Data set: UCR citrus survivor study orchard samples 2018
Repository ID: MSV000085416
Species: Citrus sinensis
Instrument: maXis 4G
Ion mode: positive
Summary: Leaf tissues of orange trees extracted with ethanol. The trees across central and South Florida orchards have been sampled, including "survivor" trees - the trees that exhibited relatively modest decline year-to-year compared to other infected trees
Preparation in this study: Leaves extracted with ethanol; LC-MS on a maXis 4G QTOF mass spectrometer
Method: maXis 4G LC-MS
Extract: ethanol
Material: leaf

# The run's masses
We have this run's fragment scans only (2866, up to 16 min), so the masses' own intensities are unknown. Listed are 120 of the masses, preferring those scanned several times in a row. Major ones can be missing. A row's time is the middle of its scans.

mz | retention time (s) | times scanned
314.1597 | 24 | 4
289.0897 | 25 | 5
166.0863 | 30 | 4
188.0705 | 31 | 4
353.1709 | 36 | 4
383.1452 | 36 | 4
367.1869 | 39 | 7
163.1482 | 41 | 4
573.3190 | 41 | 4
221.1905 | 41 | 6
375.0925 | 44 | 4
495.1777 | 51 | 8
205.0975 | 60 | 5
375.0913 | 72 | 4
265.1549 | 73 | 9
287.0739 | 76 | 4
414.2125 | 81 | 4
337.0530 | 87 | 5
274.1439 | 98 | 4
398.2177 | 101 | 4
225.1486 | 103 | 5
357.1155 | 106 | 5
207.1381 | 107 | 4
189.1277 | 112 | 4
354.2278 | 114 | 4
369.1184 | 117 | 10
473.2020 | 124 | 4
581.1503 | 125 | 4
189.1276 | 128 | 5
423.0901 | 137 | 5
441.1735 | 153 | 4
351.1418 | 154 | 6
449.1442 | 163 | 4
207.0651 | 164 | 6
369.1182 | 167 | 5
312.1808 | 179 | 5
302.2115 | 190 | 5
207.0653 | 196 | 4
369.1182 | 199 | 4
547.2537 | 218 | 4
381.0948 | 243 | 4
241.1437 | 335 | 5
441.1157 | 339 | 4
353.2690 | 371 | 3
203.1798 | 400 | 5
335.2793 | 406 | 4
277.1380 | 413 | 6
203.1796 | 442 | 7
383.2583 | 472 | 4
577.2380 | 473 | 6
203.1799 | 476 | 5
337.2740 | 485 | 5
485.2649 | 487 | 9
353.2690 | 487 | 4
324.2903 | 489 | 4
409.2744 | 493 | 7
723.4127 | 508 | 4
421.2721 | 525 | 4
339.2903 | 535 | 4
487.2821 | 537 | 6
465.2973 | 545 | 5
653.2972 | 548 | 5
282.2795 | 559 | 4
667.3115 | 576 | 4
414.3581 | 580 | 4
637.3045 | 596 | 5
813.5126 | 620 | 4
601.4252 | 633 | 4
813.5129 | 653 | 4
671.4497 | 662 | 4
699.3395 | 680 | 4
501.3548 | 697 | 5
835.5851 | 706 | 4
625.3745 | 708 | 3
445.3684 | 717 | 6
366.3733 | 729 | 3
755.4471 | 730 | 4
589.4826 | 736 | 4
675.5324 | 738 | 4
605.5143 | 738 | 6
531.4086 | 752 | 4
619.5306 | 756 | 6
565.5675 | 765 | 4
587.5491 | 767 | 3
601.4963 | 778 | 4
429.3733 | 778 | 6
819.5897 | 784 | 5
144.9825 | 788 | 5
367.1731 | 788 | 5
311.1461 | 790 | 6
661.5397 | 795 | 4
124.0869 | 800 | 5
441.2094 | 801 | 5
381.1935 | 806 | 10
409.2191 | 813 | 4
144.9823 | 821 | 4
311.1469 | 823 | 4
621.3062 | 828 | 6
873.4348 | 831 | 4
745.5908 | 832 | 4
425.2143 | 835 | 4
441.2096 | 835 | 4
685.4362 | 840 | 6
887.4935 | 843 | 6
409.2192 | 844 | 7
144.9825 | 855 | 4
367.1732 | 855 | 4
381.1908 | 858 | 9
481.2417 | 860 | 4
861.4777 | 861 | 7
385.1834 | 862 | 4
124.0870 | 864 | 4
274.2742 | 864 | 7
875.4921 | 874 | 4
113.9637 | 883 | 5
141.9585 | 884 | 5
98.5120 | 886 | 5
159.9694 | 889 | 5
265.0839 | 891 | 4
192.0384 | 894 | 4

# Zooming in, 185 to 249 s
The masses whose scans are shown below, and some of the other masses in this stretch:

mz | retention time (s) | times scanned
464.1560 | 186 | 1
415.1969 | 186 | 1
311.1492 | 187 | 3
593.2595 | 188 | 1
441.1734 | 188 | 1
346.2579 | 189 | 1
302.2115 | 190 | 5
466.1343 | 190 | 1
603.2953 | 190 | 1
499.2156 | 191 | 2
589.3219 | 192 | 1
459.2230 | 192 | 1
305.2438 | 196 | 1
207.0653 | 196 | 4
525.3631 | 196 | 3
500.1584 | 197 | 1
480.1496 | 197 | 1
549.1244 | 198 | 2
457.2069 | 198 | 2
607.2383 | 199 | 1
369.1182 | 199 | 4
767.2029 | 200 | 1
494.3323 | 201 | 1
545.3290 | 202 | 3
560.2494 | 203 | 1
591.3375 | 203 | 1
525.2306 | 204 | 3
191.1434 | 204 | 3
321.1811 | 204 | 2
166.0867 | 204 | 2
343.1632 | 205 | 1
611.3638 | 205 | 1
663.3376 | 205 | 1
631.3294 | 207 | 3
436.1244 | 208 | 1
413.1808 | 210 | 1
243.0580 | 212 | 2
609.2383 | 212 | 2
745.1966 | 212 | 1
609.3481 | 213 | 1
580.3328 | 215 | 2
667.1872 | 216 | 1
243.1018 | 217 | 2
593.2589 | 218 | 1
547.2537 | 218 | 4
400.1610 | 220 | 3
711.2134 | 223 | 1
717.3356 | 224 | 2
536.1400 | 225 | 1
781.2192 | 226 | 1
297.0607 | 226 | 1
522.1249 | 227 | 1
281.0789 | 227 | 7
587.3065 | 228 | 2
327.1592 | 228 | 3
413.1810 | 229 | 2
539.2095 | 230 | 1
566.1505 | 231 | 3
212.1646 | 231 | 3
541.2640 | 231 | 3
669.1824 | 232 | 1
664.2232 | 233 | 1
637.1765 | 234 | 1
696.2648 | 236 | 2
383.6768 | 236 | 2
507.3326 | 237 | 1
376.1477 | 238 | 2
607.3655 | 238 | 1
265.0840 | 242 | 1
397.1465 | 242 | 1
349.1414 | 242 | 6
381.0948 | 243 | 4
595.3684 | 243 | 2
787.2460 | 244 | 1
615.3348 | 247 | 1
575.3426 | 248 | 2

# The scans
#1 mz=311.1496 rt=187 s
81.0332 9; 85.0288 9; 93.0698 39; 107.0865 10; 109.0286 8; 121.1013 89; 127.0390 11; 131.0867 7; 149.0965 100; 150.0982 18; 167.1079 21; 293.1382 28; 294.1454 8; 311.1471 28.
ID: The ion is C16H23O6+. Confidence 1.00.
Annotated peaks: 311.1471 = precursor | 293.1382 = C16H21O5+ loss of H2O | 149.0965 = C10H13O+ | 127.0390 = C6H7O3+ | 121.1013 = C9H13+ | 109.0286 = C6H5O2+ | 93.0698 = C7H9+ | 85.0288 = C4H5O2+ | 81.0332 = C5H5O+

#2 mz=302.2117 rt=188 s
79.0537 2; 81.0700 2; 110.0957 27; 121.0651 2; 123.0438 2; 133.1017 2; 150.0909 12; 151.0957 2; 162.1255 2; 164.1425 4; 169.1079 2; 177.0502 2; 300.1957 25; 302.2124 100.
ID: The ion is C19H28NO2+. Confidence 0.92.
Annotated peaks: 302.2124 = precursor | 164.1425 = C11H18N+ | 150.0909 = C9H12NO+ | 133.1017 = C10H13+ | 123.0438 = C7H7O2+ | 121.0651 = C8H9O+ | 110.0957 = C7H12N+ | 81.0700 = C6H9+ | 79.0537 = C6H7+

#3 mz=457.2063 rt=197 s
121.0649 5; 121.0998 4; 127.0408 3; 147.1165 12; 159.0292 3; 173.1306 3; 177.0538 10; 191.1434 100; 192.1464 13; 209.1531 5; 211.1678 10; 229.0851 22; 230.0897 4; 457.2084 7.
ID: The ion is C22H33O10+. Confidence 0.93.
Annotated peaks: 457.2084 = precursor | 229.0851 = C14H13O3+ | 209.1531 = C13H21O2+ | 191.1434 = C13H19O+ | 177.0538 = C10H9O3+ | 147.1165 = C11H15+ | 121.0649 = C8H9O+

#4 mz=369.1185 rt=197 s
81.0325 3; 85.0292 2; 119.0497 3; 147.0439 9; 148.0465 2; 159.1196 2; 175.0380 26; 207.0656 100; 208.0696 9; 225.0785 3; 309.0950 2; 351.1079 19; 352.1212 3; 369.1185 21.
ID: The ion is C17H21O9+. Confidence 1.00.
Annotated peaks: 369.1185 = precursor | 351.1079 = C17H19O8+ loss of H2O | 207.0656 = C11H11O4+ | 175.0380 = C10H7O3+ | 147.0439 = C9H7O2+

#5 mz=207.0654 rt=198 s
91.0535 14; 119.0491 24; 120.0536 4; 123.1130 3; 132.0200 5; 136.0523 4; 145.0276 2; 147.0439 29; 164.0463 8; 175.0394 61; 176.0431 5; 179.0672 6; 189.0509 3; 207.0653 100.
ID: The ion is C11H11O4+. May be an in-source fragment. Confidence 1.00.
Annotated peaks: 207.0653 = precursor | 175.0394 = C10H7O3+ loss of CH4O | 164.0463 = C9H8O3+• | 147.0439 = C9H7O2+ loss of C2H4O2 | 145.0276 = C9H5O2+ loss of C2H6O2 | 119.0491 = C8H7O+ loss of C3H4O3 | 91.0535 = C7H7+

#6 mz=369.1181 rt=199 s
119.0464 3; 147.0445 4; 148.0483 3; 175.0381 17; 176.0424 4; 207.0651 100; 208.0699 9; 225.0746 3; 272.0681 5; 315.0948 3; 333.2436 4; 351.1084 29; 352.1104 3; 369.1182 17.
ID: The ion is C17H21O9+. Confidence 1.00. Class: Cinnamic acids and derivatives.
Annotated peaks: 369.1182 = precursor | 351.1084 = C17H19O8+ loss of H2O | 207.0651 = C11H11O4+ | 175.0381 = C10H7O3+ | 147.0445 = C9H7O2+

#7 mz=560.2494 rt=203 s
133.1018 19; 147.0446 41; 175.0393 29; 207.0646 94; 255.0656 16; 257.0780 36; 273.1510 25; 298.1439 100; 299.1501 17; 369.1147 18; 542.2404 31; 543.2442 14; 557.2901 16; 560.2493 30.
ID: Low-mass fragments fit 133.1018 C10H13+.

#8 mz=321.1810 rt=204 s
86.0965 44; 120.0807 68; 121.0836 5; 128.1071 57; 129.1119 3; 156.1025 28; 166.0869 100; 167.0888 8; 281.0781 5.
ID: Ion C17H25N2O4+, likely [M+H]+ of C17H24N2O4; structure open. Confidence 1.00. Class: Carboxylic acids and derivatives.
Ranked candidates for C17H24N2O4 [M+H]+: 20% CC(=O)NC(CC(C)C)C(=O)NC(Cc1ccccc1)C(=O)O | 16% CCC(C)C(NC(C)=O)C(=O)NC(Cc1ccccc1)C(=O)O (in silico) | 64% none of these
Annotated peaks: 166.0869 = C9H12NO2+ | 156.1025 = C8H14NO2+ | 128.1071 = C7H14NO+ | 120.0807 = C8H10N+ | 86.0965 = C5H12N+

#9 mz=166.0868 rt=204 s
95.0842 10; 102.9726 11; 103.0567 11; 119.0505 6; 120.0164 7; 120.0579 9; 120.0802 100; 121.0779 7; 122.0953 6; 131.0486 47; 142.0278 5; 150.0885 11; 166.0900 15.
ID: Ion C9H12NO2+, likely [M+H]+ of C9H11NO2; structure open. Confidence 0.94.
Ranked candidates: 25% Phenylalanine, NC(Cc1ccccc1)C(=O)O as [M+H]+ | 9% Cinnamic acid, O=C(O)C=Cc1ccccc1 as [M+NH4]+ | 66% none of these
Annotated peaks: 131.0486 = C9H7O+ loss of H2O + NH3 | 120.0802 = C8H10N+ loss of CH2O2

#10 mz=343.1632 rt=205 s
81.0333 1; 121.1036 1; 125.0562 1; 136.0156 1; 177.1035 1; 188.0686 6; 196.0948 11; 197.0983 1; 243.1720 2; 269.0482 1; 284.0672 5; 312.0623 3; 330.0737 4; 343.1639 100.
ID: Appears at about the same time as scan 8, and together they fit one molecule, C17H24N2O4, as [M+H]+ there and [M+Na]+ here. So this ion is probably C17H24N2NaO4+.
Ranked candidates for C17H24N2O4 [M+Na]+: 12% CC(=O)NC(CC(C)C)C(=O)NC(Cc1ccccc1)C(=O)O | 4% CC(NC(=O)C(C)(C)C)C(=O)NC(Cc1ccccc1)C(=O)O | 84% none of these
Annotated peaks: 343.1639 = precursor | 243.1720 = C15H24NaO+ loss of C2N2O3 | 196.0948 = C8H15NNaO3+ | 188.0686 = C9H11NNaO2+ | 125.0562 = C2H9N2O4+ | 81.0333 = C5H5O+

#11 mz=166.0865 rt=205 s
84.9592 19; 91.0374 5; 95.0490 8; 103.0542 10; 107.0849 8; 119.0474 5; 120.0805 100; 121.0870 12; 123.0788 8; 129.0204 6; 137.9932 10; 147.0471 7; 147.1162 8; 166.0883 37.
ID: Ion C9H12NO2+, likely [M+H]+ of C9H11NO2; structure open. Confidence 0.94.
Ranked candidates: 10% Cinnamic acid, O=C(O)C=Cc1ccccc1 as [M+NH4]+ | 4% Phenylalanine, NC(Cc1ccccc1)C(=O)O as [M+H]+ | 86% none of these
Annotated peaks: 120.0805 = C8H10N+ loss of CH2O2 | 107.0849 = C8H11+ loss of CHNO2 | 103.0542 = C8H7+ loss of CH5NO2 | 95.0490 = C6H7O+ loss of C3H5NO

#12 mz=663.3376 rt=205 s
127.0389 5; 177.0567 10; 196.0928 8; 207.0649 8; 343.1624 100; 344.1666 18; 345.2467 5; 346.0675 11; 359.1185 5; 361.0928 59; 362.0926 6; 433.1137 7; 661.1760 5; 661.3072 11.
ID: Comes out with scan 8, and together they fit one molecule, C17H24N2O4, as [M+H]+ there and [2M+Na]+ here. The ion is then C34H48N4NaO8+.
Annotated peaks: 345.2467 = C14H34N4NaO4+ | 196.0928 = C5H14N3O5+ | 127.0389 = C6H7O3+

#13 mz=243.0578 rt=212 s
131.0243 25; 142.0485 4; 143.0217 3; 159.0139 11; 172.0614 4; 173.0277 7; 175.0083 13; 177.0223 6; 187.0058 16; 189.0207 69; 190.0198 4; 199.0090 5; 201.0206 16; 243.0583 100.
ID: Likely calcium adduct ion: CaC12H13NO2+. Confidence 0.51.

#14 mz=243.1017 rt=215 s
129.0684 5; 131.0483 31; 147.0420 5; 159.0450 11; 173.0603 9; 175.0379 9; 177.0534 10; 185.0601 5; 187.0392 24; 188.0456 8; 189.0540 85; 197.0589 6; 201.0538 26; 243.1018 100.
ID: The ion is C15H15O3+. Confidence 1.00. Class: Coumarins and derivatives.
Annotated peaks: 243.1018 = precursor | 201.0538 = C12H9O3+ loss of C3H6 | 197.0589 = C13H9O2+ loss of C2H6O | 189.0540 = C11H9O3+ loss of C4H6 | 187.0392 = C11H7O3+ loss of C4H8 | 185.0601 = C12H9O2+ loss of C3H6O | 175.0379 = C10H7O3+ loss of C5H8 | 173.0603 = C11H9O2+ loss of C4H6O | 131.0483 = C9H7O+

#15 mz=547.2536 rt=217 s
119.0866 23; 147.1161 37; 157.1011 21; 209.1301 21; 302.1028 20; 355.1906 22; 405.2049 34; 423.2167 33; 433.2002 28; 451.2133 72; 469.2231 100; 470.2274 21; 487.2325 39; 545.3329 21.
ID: The ion is C29H39O10+. Confidence 0.99.
Annotated peaks: 487.2325 = C27H35O8+ loss of C2H4O2 | 469.2231 = C27H33O7+ loss of C2H6O3 | 433.2002 = C27H29O5+ | 423.2167 = C26H31O5+ | 405.2049 = C26H29O4+ | 355.1906 = C22H27O4+ | 157.1011 = C12H13+ | 147.1161 = C11H15+

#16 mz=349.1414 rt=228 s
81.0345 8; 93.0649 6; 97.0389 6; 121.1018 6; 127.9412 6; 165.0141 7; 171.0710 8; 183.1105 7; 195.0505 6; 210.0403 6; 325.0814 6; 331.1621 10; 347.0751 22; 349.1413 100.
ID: The ion is C20H22NaO4+. This ion alone may not settle the call.

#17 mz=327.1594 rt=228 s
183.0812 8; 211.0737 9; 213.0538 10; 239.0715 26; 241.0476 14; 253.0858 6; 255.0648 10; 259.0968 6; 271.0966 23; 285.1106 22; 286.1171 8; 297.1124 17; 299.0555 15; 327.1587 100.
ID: Ion C20H23O4+, likely [M+H]+ of C20H22O4; structure open. Confidence 0.96.
Ranked candidates for C20H22O4 [M+H]+: 29% Dentatin, C=CC(C)(C)c1c2c(c(OC)c3ccc(=O)oc13)C=CC(C)(C)O2 | 17% C=CC(C)(C)c1c(OC)c2c(c3ccc(=O)oc13)OC(C)(C)C=C2 | 54% none of these
Annotated peaks: 327.1587 = precursor | 297.1124 = C18H17O4+ loss of C2H6 | 285.1106 = C17H17O4+ loss of C3H6 | 271.0966 = C16H15O4+ loss of C4H8 | 259.0968 = C15H15O4+ loss of C5H8 | 255.0648 = C15H11O4+ loss of C5H12 | 253.0858 = C16H13O3+ loss of C4H10O | 213.0538 = C13H9O3+ | 183.0812 = C13H11O+

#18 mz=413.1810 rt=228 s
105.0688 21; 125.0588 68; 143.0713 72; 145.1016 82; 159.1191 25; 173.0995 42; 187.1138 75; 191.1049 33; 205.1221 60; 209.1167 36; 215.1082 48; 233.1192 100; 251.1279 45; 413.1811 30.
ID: Tentative composition C20H29O9+.

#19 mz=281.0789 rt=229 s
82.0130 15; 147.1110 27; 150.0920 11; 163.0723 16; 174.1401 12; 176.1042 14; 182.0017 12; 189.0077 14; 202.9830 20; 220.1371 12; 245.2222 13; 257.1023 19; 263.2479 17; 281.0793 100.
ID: Tentative composition C15H14NaO4+. A better scan would help confirm this. Some main peaks are unassigned, so the spectrum may be mixed.

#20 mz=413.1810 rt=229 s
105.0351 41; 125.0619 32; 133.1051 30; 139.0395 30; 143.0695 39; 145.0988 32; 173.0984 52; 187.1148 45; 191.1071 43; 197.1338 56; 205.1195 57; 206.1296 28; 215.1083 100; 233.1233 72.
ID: Tentative composition C20H29O9+. A better scan would help confirm this. Some main peaks are unassigned, so the spectrum may be mixed.

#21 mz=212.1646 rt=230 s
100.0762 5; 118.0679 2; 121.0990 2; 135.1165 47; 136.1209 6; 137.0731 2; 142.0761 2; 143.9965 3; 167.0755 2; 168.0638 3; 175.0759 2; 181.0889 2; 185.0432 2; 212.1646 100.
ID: The ion is C12H22NO2+. A better scan would help confirm this. Confidence 0.98.
Annotated peaks: 212.1646 = precursor | 135.1165 = C10H15+ loss of C2H7NO2 | 100.0762 = C5H10NO+

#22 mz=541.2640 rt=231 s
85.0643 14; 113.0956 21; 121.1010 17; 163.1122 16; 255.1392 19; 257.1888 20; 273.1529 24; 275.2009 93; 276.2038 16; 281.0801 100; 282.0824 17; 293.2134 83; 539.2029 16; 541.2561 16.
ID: Ion C27H41O11+, likely [M+H]+ of C27H40O11; structure open. A better scan would help confirm this. Confidence 0.73.
Annotated peaks: 281.0801 = C17H13O4+ | 275.2009 = C18H27O2+ | 257.1888 = C18H25O+ | 163.1122 = C11H15O+ | 121.1010 = C9H13+ | 113.0956 = C7H13O+ | 85.0643 = C5H9O+

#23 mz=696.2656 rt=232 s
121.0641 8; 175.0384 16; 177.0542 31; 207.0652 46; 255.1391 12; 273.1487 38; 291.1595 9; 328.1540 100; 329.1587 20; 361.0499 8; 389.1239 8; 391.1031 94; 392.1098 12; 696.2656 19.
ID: Tentative composition C36H42NO13+. A better scan would help confirm this. Confidence 0.68.
Annotated peaks: 696.2656 = precursor | 392.1098 = C19H20O9+• | 391.1031 = C19H19O9+ | 389.1239 = C20H21O8+ | 328.1540 = C19H22NO4+ | 291.1595 = C17H23O4+ | 273.1487 = C17H21O3+ | 207.0652 = C11H11O4+ | 177.0542 = C10H9O3+ | 175.0384 = C10H7O3+ | 121.0641 = C8H9O+

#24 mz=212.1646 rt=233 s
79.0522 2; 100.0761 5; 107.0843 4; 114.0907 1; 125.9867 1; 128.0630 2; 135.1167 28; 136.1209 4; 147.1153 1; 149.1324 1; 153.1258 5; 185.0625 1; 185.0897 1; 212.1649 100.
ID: The ion is C12H22NO2+. A better scan would help confirm this. Confidence 0.98.
Annotated peaks: 212.1649 = precursor | 149.1324 = C11H17+ loss of CH5NO2 | 135.1167 = C10H15+ loss of C2H7NO2 | 100.0761 = C5H10NO+

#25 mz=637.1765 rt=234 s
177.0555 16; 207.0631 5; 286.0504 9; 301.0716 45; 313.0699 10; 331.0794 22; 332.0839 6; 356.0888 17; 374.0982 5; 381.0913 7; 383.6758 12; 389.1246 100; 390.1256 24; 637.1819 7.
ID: Ion C29H33O16+, likely [M+H]+ of C29H32O16; structure open. Confidence 0.94.
Annotated peaks: 637.1819 = precursor | 389.1246 = C20H21O8+ | 356.0888 = C19H16O7+• | 331.0794 = C17H15O7+ | 313.0699 = C17H13O6+ | 301.0716 = C16H13O6+

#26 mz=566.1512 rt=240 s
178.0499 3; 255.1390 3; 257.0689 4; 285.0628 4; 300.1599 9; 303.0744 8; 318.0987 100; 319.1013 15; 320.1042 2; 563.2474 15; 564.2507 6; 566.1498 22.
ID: Tentative composition C25H28NO14+. A better scan would help confirm this.

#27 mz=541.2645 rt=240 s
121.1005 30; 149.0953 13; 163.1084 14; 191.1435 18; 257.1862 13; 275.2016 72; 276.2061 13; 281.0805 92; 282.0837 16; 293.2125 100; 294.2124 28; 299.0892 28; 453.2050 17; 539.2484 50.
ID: Tentative composition C27H41O11+.

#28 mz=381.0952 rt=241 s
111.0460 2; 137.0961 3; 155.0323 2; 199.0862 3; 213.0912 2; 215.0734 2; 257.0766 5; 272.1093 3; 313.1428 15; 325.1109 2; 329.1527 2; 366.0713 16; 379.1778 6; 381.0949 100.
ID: Tentative composition C19H18NaO7+.

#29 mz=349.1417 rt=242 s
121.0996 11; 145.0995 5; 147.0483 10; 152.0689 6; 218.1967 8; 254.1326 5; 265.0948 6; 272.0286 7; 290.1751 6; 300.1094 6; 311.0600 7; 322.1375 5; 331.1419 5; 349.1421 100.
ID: The ion is C20H22NaO4+. This ion alone may not settle the call.

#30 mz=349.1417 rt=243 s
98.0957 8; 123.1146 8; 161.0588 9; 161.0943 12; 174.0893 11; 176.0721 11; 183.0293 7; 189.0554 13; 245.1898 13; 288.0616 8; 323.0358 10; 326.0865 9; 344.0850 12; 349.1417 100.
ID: The ion is C20H22NaO4+. This ion alone may not settle the call.

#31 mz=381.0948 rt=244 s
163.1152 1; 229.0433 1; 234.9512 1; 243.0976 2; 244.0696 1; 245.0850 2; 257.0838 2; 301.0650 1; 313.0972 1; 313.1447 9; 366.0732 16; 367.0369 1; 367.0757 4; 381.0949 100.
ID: Tentative composition C19H18NaO7+.

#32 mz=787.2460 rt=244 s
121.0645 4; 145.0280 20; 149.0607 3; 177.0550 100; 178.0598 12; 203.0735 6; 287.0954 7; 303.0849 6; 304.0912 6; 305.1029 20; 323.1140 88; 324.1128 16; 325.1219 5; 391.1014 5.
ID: Ion C38H43O18+, likely [M+H]+ of C38H42O18; structure open. Confidence 0.95. Class: Flavonoids.
Annotated peaks: 391.1014 = C19H19O9+ | 325.1219 = C23H17O2+ | 324.1128 = C23H16O2+• | 305.1029 = C16H17O6+ | 303.0849 = C16H15O6+ | 177.0550 = C10H9O3+ | 145.0280 = C9H5O2+

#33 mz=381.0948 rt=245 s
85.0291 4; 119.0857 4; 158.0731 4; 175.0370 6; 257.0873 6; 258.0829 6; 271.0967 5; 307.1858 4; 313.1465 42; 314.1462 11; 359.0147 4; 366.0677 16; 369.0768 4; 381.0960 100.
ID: Tentative composition C19H18NaO7+.

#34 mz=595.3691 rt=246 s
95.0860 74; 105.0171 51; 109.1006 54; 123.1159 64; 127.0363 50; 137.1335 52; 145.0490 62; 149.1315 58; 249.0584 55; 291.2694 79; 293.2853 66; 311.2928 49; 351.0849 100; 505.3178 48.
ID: The ion is C29H55O12+. A better scan would help confirm this.

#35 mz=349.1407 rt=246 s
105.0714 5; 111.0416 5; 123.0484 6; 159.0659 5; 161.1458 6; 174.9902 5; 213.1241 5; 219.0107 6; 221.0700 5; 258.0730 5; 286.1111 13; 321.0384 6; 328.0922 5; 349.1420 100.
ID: The ion is C20H22NaO4+. This ion alone may not settle the call.

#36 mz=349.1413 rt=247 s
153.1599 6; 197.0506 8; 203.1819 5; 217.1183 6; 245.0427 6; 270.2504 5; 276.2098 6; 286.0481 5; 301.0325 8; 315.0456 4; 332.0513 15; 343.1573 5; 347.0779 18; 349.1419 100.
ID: Unknown.

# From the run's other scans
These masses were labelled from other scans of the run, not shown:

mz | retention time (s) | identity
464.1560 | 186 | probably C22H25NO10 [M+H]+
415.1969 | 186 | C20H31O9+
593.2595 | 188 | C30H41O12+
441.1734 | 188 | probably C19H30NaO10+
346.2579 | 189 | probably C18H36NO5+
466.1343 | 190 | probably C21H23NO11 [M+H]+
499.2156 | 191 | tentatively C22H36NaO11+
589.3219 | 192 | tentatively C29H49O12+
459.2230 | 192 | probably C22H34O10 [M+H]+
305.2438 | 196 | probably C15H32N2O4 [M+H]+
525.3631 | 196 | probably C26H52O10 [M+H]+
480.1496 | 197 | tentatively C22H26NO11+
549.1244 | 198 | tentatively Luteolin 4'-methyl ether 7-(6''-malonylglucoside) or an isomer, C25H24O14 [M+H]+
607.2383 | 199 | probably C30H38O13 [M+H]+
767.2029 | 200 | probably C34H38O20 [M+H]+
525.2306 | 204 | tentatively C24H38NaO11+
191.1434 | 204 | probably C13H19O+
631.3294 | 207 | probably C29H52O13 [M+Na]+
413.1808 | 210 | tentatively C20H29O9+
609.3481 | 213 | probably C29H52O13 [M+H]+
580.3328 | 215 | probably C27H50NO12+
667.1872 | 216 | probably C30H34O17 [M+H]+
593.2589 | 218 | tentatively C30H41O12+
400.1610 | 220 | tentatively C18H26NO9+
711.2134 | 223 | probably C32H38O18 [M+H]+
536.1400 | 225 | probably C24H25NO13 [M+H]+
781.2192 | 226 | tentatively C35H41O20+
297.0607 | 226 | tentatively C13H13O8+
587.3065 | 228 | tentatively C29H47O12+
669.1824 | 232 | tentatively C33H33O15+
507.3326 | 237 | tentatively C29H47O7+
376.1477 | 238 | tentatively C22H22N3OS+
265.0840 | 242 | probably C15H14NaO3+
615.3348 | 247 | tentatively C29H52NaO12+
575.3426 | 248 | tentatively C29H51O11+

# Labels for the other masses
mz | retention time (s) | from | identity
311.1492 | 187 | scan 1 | C16H23O6+
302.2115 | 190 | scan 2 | C19H28NO2+
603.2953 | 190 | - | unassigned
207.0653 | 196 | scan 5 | C11H11O4+
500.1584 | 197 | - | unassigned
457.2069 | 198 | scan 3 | C22H33O10+
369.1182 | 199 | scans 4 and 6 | C17H21O9+
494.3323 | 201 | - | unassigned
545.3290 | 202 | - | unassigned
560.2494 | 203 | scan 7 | unassigned
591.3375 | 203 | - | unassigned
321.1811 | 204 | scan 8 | probably C17H24N2O4 [M+H]+
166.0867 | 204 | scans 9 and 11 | probably C9H11NO2 [M+H]+
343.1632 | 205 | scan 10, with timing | probably [M+Na]+ of the molecule that gives 321.1811 (C17H24N2O4)
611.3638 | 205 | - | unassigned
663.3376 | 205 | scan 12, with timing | probably [2M+Na]+ of the molecule that gives 321.1811 (C17H24N2O4)
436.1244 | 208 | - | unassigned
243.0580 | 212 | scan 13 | probably a calcium adduct ion
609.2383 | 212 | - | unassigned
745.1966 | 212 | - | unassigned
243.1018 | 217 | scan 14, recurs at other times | C15H15O3+ (perhaps background, or a peak's tail)
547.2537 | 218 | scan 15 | C29H39O10+
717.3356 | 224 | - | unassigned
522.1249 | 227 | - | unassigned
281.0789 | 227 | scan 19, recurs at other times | tentatively C15H14NaO4+ (the spectrum may be mixed) (perhaps background, or a peak's tail)
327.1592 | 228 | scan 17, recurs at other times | probably C20H22O4 [M+H]+ (perhaps background, or a peak's tail)
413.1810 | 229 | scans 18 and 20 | tentatively C20H29O9+
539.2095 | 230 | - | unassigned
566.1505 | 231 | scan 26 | tentatively C25H28NO14+
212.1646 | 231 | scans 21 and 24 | probably C12H22NO2+
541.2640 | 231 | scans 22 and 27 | probably C27H40O11 [M+H]+
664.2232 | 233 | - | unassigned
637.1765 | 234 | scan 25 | probably C29H32O16 [M+H]+
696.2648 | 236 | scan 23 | tentatively C36H42NO13+
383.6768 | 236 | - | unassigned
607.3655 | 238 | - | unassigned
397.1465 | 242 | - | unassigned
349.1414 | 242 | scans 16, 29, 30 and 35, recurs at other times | probably C20H22NaO4+ (perhaps background, or a peak's tail)
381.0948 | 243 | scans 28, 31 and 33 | tentatively C19H18NaO7+
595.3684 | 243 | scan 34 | probably C29H55O12+
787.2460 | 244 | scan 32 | probably C38H42O18 [M+H]+

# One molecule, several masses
- At 204 s, 3 masses probably come from one molecule, C17H24N2O4: 321.1811 [M+H]+, 343.1632 [M+Na]+ and 663.3376 [2M+Na]+.